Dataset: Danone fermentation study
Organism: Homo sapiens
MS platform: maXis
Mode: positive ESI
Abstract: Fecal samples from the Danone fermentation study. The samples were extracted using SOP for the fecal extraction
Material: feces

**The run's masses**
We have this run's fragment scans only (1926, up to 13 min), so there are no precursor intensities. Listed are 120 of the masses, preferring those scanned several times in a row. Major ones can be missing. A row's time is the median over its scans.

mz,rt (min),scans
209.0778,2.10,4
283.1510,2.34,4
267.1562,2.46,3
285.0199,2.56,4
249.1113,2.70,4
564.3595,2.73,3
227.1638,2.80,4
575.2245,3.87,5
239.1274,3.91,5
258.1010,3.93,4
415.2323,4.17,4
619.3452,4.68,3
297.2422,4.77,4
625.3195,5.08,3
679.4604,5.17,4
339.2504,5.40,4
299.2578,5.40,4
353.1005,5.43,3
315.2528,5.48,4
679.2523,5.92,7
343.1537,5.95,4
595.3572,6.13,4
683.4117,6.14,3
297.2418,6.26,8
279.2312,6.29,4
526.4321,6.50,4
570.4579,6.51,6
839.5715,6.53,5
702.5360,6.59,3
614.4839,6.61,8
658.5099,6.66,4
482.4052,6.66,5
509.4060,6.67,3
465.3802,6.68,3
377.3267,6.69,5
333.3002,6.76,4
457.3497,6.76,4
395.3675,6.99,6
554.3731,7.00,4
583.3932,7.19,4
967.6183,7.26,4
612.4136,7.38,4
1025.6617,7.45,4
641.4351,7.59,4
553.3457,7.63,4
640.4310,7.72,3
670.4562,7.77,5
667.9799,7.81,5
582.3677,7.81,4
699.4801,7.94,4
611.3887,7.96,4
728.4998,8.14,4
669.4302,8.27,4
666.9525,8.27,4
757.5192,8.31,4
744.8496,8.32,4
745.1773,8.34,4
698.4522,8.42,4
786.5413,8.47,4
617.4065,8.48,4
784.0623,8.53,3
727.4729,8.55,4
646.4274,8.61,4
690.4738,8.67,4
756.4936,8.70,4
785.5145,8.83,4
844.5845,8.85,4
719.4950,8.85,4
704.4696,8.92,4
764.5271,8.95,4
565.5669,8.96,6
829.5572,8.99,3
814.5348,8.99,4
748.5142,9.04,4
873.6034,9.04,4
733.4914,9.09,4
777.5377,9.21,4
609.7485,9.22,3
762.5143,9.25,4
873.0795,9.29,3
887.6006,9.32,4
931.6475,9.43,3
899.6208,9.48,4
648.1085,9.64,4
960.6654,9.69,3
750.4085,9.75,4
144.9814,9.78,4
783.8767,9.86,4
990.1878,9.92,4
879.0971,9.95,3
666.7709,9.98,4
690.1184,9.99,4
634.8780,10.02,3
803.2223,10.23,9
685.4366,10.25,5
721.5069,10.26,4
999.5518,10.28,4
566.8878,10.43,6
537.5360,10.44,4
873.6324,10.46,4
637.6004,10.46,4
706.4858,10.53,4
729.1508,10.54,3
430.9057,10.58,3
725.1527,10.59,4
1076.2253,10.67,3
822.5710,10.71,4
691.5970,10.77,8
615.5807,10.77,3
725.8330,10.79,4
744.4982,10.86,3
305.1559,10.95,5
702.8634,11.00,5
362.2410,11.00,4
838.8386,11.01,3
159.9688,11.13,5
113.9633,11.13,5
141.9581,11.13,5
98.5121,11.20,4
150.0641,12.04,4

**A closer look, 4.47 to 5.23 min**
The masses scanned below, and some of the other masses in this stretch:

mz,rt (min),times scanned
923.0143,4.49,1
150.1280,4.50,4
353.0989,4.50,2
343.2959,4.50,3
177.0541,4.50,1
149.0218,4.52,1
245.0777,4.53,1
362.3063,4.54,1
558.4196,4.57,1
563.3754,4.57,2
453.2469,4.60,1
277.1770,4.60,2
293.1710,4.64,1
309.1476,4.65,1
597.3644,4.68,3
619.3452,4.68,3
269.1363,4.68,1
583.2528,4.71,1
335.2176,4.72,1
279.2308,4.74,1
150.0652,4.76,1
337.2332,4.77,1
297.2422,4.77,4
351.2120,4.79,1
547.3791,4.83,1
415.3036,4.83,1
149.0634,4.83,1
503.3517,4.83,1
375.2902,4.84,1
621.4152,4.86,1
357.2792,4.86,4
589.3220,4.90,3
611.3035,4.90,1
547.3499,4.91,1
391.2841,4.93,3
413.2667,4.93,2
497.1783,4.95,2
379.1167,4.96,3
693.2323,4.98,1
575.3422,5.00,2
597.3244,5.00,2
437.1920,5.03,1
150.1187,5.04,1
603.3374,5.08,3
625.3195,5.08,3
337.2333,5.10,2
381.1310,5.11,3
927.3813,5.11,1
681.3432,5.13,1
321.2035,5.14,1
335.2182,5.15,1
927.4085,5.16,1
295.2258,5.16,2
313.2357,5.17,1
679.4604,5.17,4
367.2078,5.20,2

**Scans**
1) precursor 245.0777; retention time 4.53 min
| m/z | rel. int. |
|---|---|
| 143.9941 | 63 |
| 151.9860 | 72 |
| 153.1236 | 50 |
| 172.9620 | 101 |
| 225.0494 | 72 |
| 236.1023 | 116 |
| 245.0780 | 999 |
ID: Ion formula probably C12H14NaO4+. This scan alone may not settle the call.

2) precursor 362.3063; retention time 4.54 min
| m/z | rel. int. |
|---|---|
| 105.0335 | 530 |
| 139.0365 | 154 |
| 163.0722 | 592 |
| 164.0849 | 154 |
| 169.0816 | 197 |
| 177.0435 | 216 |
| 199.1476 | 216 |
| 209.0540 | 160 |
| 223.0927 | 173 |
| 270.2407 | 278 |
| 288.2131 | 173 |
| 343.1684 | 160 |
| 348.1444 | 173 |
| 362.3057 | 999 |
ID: Ion formula C23H40NO2+; adduct and structure open. This scan alone may not settle the call. Much of the strong signal is not assigned to this ion.

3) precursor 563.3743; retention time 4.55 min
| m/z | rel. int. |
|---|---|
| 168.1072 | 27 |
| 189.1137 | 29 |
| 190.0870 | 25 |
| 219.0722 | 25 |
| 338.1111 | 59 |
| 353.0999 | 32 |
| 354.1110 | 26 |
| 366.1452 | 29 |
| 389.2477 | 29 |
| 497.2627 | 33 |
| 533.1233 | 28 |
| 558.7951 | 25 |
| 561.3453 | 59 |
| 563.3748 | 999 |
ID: Ion formula probably C27H56NaO10+. Another ion of the same compound would help confirm this.

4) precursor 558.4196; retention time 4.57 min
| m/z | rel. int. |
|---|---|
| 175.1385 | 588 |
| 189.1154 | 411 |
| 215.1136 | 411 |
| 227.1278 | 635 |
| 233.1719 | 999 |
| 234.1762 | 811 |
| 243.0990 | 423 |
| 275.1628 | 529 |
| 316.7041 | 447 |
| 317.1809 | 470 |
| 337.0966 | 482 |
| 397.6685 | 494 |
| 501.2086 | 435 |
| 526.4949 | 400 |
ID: Ion formula C27H60NO10+; adduct and structure open. This scan alone may not settle the call. Much of the strong signal is not assigned to this ion.

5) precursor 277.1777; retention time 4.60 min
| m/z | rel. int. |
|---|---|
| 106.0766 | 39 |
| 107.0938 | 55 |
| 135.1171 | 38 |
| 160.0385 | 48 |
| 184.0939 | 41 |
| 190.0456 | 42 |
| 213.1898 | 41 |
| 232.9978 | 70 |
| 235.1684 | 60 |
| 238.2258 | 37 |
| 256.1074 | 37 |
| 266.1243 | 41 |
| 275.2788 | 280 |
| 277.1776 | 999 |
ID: Ion formula probably C15H26NaO3+. This scan alone may not settle the call.

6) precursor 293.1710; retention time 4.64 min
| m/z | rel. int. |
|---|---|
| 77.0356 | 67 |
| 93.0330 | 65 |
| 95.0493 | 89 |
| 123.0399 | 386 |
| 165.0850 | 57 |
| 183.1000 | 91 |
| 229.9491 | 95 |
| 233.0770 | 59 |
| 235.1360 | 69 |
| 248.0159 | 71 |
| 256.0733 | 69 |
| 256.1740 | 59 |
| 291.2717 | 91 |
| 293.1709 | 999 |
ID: Ion formula probably C15H26NaO4+. This scan alone may not settle the call.

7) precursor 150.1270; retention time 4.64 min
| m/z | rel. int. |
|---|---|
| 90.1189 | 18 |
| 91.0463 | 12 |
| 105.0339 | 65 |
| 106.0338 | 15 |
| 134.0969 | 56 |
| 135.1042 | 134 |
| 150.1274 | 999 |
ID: Ion formula probably C10H16N+.
Peak formulas, by exact mass: 134.0969 C9H12N+ (loss of CH4) | 135.1042 C9H13N+• | 150.1274 C10H16N+ (precursor)

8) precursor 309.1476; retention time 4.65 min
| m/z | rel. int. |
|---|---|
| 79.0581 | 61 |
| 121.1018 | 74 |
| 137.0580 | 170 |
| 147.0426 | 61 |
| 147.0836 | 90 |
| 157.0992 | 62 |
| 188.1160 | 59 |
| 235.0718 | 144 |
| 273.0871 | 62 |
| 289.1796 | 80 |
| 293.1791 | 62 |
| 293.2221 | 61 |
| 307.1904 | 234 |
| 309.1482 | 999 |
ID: Ion formula probably C20H21O3+. This scan alone may not settle the call.

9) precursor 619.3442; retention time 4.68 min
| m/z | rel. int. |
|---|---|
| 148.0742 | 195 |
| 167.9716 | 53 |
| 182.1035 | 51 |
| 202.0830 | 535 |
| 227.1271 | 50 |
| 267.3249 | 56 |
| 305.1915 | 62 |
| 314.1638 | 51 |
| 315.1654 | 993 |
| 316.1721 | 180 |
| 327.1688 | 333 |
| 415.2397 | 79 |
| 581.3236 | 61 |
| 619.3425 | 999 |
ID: [M+Na]+ of C33H48N4O6, probably Stercobilinogen, CCC1C(=O)NC(Cc2[nH]c(Cc3[nH]c(CC4NC(=O)C(C)C4CC)c(C)c3CCC(=O)O)c(CCC(=O)O)c2C)C1C.
Chance of each structure for C33H48N4O6 [M+Na]+: 72% Stercobilinogen, CCC1C(=O)NC(Cc2[nH]c(Cc3[nH]c(CC4NC(=O)C(C)C4CC)c(C)c3CCC(=O)O)c(CCC(=O)O)c2C)C1C | 28% something else
Peak formulas, by exact mass: 148.0742 C7H8N4+• | 315.1654 C13H23N4O5+ | 316.1721 C13H27NNaO6+ | 619.3425 C33H48N4NaO6+ (precursor)

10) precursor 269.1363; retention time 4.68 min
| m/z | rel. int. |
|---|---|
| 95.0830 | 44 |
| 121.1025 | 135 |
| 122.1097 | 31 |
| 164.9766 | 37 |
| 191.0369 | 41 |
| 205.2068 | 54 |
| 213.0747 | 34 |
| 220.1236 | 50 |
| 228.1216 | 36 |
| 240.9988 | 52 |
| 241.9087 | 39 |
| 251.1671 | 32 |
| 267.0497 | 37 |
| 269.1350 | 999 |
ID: Ion formula probably C12H22NaO5+.

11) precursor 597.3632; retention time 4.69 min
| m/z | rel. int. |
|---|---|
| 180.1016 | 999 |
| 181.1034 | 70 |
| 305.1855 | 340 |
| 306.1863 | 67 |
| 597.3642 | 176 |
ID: Appears at about the same time as scan 9, and together they fit one molecule, C33H48N4O6, as [M+Na]+ there and [M+H]+ here. [M+H]+ of C33H48N4O6, probably Stercobilinogen, CCC1C(=O)NC(Cc2[nH]c(Cc3[nH]c(CC4NC(=O)C(C)C4CC)c(C)c3CCC(=O)O)c(CCC(=O)O)c2C)C1C.
Chance of each structure for C33H48N4O6 [M+H]+: 72% Stercobilinogen, CCC1C(=O)NC(Cc2[nH]c(Cc3[nH]c(CC4NC(=O)C(C)C4CC)c(C)c3CCC(=O)O)c(CCC(=O)O)c2C)C1C | 28% something else
Peak formulas, by exact mass: 180.1016 C10H14NO2+ | 305.1855 C17H25N2O3+ | 597.3642 C33H49N4O6+ (precursor)

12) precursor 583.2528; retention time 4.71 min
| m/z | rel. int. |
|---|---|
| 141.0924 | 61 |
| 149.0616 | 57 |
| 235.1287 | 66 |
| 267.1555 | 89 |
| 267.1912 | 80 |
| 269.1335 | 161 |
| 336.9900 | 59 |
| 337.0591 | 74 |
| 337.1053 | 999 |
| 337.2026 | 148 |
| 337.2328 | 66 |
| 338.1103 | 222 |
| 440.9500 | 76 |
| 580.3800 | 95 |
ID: Ion formula probably C33H35N4O6+. This scan alone may not settle the call.
Peak formulas, by exact mass: 235.1287 C9H19N2O5+ | 267.1555 C10H23N2O6+ | 269.1335 C21H17+ | 337.2026 C20H25N4O+

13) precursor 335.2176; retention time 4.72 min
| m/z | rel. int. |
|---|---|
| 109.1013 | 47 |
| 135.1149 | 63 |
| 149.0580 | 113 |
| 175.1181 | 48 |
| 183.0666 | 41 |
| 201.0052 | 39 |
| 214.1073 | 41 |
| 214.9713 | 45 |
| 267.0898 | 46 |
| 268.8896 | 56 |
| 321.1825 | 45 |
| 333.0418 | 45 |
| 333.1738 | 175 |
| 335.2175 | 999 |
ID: Ion formula probably C18H32NaO4+. This scan alone may not settle the call.

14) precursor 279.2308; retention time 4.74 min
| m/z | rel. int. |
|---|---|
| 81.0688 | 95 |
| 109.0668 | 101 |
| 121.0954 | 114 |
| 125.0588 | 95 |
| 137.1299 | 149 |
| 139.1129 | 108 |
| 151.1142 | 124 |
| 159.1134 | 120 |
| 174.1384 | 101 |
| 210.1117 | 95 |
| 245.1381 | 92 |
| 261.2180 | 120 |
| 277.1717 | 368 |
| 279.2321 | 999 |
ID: Ion formula C18H31O2+; adduct and structure open. This scan alone may not settle the call.

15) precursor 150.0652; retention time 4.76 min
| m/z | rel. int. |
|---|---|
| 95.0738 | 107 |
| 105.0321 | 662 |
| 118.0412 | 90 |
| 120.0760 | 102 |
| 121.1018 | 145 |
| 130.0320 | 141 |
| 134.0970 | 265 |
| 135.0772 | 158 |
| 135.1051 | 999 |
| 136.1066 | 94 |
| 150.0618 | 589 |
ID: No annotation.

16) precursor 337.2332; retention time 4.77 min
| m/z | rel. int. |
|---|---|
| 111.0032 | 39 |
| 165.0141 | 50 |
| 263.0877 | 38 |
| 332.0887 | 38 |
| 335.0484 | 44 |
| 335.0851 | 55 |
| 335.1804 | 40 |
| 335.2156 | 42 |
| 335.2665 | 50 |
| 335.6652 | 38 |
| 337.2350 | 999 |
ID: Ion formula probably C18H34NaO4+. This scan alone may not settle the call.

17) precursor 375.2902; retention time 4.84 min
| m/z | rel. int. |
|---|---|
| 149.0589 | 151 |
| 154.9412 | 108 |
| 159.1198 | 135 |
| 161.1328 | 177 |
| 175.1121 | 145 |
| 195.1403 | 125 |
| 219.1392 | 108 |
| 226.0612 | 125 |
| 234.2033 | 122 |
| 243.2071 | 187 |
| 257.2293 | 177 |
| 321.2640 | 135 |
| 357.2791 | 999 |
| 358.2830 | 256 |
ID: Ion formula C24H39O3+; adduct and structure open.

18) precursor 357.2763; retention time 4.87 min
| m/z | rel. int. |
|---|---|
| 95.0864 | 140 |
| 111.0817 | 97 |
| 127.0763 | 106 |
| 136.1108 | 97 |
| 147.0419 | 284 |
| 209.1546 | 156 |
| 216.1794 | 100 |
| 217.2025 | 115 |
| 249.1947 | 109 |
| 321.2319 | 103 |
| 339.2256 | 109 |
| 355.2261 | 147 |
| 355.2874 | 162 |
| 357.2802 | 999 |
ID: Ion formula probably C24H37O2+. This scan alone may not settle the call.

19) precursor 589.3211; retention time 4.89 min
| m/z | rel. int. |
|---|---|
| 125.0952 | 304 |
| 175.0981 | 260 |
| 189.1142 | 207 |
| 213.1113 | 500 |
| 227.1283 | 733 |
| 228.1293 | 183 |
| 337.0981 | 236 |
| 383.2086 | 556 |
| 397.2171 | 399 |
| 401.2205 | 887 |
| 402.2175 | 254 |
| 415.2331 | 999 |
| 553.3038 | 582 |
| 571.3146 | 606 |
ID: Ion formula C29H49O12+; adduct and structure open. This scan alone may not settle the call.

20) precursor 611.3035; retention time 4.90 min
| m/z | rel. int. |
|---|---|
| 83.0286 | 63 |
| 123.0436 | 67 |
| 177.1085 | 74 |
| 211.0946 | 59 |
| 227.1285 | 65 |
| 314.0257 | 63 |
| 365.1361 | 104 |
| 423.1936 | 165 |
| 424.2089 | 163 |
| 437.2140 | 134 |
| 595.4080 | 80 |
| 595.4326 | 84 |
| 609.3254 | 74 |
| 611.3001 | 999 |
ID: Ion formula C29H48NaO12+; adduct and structure open. This scan alone may not settle the call.

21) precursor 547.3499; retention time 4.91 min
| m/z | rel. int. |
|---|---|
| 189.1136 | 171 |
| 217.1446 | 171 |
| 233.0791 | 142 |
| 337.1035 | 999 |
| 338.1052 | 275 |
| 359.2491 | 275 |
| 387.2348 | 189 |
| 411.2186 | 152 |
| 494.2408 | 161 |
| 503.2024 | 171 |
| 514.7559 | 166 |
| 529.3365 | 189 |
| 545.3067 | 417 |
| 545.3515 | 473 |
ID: Ion formula probably C28H51O10+. This scan alone may not settle the call. Much of the strong signal is not assigned to this ion.

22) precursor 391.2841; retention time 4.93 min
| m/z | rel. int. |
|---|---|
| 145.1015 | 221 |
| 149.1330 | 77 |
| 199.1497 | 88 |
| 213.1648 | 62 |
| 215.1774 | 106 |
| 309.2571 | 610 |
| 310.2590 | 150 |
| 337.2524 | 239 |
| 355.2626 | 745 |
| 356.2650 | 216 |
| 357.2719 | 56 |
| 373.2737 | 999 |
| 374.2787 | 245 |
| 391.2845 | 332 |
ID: Level 3: C24H38O4 | [M+H]+ | 12-Ketolithocholic acid or isomer | CC(CCC(=O)O)C1CCC2C3CCC4CC(O)CCC4(C)C3CC(=O)C12C.
Peak formulas, by exact mass: 145.1015 C11H13+ | 149.1330 C11H17+ | 309.2571 C23H33+ | 337.2524 C24H33O+ (loss of 3 H2O) | 355.2626 C24H35O2+ (loss of 2 H2O) | 373.2737 C24H37O3+ (loss of H2O) | 391.2845 C24H39O4+ (precursor)

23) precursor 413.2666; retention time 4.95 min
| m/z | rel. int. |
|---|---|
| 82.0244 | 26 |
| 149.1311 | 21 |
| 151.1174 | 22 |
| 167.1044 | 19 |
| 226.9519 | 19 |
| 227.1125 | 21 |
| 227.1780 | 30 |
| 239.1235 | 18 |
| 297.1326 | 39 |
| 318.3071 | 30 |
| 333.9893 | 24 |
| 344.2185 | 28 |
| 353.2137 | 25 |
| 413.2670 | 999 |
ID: Appears at about the same time as scan 22, and the two masses fit one molecule, C24H38O4, as [M+H]+ there and [M+Na]+ here. The ion is then C24H38NaO4+.

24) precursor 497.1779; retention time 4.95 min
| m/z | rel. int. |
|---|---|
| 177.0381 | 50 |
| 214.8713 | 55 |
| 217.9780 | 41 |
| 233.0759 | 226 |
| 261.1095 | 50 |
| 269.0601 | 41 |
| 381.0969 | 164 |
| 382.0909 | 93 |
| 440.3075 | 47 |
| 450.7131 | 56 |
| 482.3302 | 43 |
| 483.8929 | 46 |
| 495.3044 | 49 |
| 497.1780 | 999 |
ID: Ion formula probably C25H30NaO9+. This scan alone may not settle the call.

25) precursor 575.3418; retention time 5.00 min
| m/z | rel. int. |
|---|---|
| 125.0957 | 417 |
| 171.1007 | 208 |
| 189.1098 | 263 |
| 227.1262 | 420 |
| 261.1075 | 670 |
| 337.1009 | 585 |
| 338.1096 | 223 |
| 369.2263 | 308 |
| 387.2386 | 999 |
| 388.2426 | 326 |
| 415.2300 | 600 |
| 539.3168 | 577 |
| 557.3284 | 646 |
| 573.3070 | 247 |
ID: Ion formula probably C29H51O11+. This scan alone may not settle the call.

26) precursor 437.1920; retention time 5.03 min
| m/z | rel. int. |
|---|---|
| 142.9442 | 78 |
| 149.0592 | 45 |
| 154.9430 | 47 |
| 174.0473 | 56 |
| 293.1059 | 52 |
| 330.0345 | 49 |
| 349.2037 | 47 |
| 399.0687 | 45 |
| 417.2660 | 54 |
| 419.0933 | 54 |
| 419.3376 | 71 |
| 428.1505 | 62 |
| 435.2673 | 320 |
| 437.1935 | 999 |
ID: Unassigned.

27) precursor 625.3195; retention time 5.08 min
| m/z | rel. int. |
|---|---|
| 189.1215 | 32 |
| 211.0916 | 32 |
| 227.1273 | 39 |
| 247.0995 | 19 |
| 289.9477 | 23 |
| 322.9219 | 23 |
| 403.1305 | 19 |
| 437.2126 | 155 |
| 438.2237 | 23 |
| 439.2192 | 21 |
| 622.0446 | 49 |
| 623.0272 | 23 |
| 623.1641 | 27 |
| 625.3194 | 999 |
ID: Ion formula probably C30H50NaO12+. This scan alone may not settle the call.

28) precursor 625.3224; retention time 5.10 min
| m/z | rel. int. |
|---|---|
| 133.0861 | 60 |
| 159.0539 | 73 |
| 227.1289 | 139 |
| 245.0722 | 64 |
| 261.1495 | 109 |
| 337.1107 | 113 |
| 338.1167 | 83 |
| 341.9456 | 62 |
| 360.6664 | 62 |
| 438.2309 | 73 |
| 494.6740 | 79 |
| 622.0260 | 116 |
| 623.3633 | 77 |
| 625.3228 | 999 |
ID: Ion formula probably C30H50NaO12+. This scan alone may not settle the call.

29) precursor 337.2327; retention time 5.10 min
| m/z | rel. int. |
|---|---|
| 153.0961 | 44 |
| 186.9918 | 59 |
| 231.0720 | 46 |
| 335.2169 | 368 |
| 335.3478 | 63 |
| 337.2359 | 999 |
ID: Ion formula probably C18H34NaO4+. This scan alone may not settle the call.

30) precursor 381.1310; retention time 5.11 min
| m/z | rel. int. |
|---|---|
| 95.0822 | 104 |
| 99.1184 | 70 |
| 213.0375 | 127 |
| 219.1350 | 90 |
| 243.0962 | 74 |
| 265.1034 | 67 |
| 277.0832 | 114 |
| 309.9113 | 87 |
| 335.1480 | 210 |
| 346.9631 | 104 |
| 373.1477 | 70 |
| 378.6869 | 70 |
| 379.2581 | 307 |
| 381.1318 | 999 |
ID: Ion formula probably C20H22NaO6+.

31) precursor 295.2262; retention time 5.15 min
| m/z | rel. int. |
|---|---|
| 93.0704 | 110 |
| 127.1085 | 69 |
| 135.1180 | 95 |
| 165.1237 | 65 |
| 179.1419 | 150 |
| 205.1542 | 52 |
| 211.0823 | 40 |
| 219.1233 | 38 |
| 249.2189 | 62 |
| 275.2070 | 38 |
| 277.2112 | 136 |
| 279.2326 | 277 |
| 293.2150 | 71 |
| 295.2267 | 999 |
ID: Ion formula C18H31O3+; adduct and structure open.

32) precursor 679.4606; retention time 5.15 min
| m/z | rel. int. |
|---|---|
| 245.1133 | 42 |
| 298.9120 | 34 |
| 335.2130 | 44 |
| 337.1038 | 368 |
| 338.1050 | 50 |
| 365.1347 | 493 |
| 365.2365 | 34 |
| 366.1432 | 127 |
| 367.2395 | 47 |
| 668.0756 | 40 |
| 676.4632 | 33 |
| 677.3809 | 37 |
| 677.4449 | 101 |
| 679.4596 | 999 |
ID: Ion formula probably C33H68NaO12+. Another ion of the same compound would help confirm this.

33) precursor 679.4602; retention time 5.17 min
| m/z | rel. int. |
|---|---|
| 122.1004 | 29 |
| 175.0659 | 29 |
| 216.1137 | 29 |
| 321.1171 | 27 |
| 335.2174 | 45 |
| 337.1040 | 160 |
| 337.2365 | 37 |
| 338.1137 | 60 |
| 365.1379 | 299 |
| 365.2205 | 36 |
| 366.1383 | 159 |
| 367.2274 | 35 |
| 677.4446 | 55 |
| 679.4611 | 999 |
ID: Ion formula probably C33H68NaO12+. Another ion of the same compound would help confirm this.

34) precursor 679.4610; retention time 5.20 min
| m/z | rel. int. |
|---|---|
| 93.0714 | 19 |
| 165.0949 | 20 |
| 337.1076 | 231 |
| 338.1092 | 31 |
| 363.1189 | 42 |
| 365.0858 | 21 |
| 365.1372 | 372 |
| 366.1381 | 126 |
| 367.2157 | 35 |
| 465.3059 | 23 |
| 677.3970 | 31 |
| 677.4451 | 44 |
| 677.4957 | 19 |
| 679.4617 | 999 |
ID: Ion formula probably C33H68NaO12+. Another ion of the same compound would help confirm this.

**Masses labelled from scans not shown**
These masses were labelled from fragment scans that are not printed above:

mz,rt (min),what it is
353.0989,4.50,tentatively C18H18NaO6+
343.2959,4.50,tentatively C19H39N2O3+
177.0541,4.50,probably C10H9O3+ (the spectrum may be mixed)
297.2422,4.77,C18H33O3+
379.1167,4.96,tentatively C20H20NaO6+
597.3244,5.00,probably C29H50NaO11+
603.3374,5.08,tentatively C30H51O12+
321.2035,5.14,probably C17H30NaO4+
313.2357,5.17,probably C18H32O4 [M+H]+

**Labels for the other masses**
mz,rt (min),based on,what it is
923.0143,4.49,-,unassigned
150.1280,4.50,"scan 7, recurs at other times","tentatively C10H16N+ (perhaps background, or a peak's tail)"
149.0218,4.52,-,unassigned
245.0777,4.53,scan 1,tentatively C12H14NaO4+
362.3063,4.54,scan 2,probably C23H40NO2+ (the spectrum may be mixed)
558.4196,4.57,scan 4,probably C27H60NO10+ (the spectrum may be mixed)
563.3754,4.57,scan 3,tentatively C27H56NaO10+
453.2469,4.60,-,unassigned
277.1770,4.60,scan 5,tentatively C15H26NaO3+
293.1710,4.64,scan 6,tentatively C15H26NaO4+
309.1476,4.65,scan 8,tentatively C20H21O3+
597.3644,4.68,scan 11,"likely Stercobilinogen, C33H48N4O6 [M+H]+"
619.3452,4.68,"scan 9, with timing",probably [M+Na]+ of the molecule that gives 597.3644 (likely Stercobilinogen)
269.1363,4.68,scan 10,tentatively C12H22NaO5+
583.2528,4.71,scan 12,tentatively C33H35N4O6+
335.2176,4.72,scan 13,tentatively C18H32NaO4+
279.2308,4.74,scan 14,probably C18H31O2+
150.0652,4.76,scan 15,unassigned
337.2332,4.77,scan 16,tentatively C18H34NaO4+
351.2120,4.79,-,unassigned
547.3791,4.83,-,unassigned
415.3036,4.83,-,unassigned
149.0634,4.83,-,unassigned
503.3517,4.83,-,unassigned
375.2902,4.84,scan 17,probably C24H39O3+
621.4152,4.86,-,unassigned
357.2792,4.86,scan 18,tentatively C24H37O2+
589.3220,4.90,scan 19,probably C29H49O12+
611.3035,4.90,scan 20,probably C29H48NaO12+
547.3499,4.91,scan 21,tentatively C28H51O10+ (the spectrum may be mixed)
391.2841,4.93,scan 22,"tentatively 12-Ketolithocholic acid or an isomer, C24H38O4 [M+H]+"
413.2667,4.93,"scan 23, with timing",probably [M+Na]+ of the molecule that gives 391.2841 (tentatively 12-Ketolithocholic acid or an isomer)
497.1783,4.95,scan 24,tentatively C25H30NaO9+
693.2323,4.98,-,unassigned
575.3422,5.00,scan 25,tentatively C29H51O11+
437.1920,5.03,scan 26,unassigned
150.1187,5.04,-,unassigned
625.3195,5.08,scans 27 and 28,tentatively C30H50NaO12+
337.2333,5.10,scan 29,tentatively C18H34NaO4+
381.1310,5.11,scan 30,tentatively C20H22NaO6+
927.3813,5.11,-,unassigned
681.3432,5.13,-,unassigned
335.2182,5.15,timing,probably [M+Na]+ of the molecule that gives 313.2357 (C18H32O4)
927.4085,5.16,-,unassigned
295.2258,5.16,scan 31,probably C18H31O3+
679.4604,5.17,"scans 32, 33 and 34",tentatively C33H68NaO12+
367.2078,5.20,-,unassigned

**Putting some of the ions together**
- At 4.68 min, 2 masses probably come from one molecule, likely Stercobilinogen (C33H48N4O6): 597.3644 [M+H]+ and 619.3452 [M+Na]+.
- At 4.93 min, 2 masses probably come from one molecule, tentatively 12-Ketolithocholic acid or an isomer (C24H38O4): 391.2841 [M+H]+ and 413.2667 [M+Na]+.
- At 5.17 min, 2 masses probably come from one molecule, C18H32O4: 313.2357 [M+H]+ and 335.2182 [M+Na]+.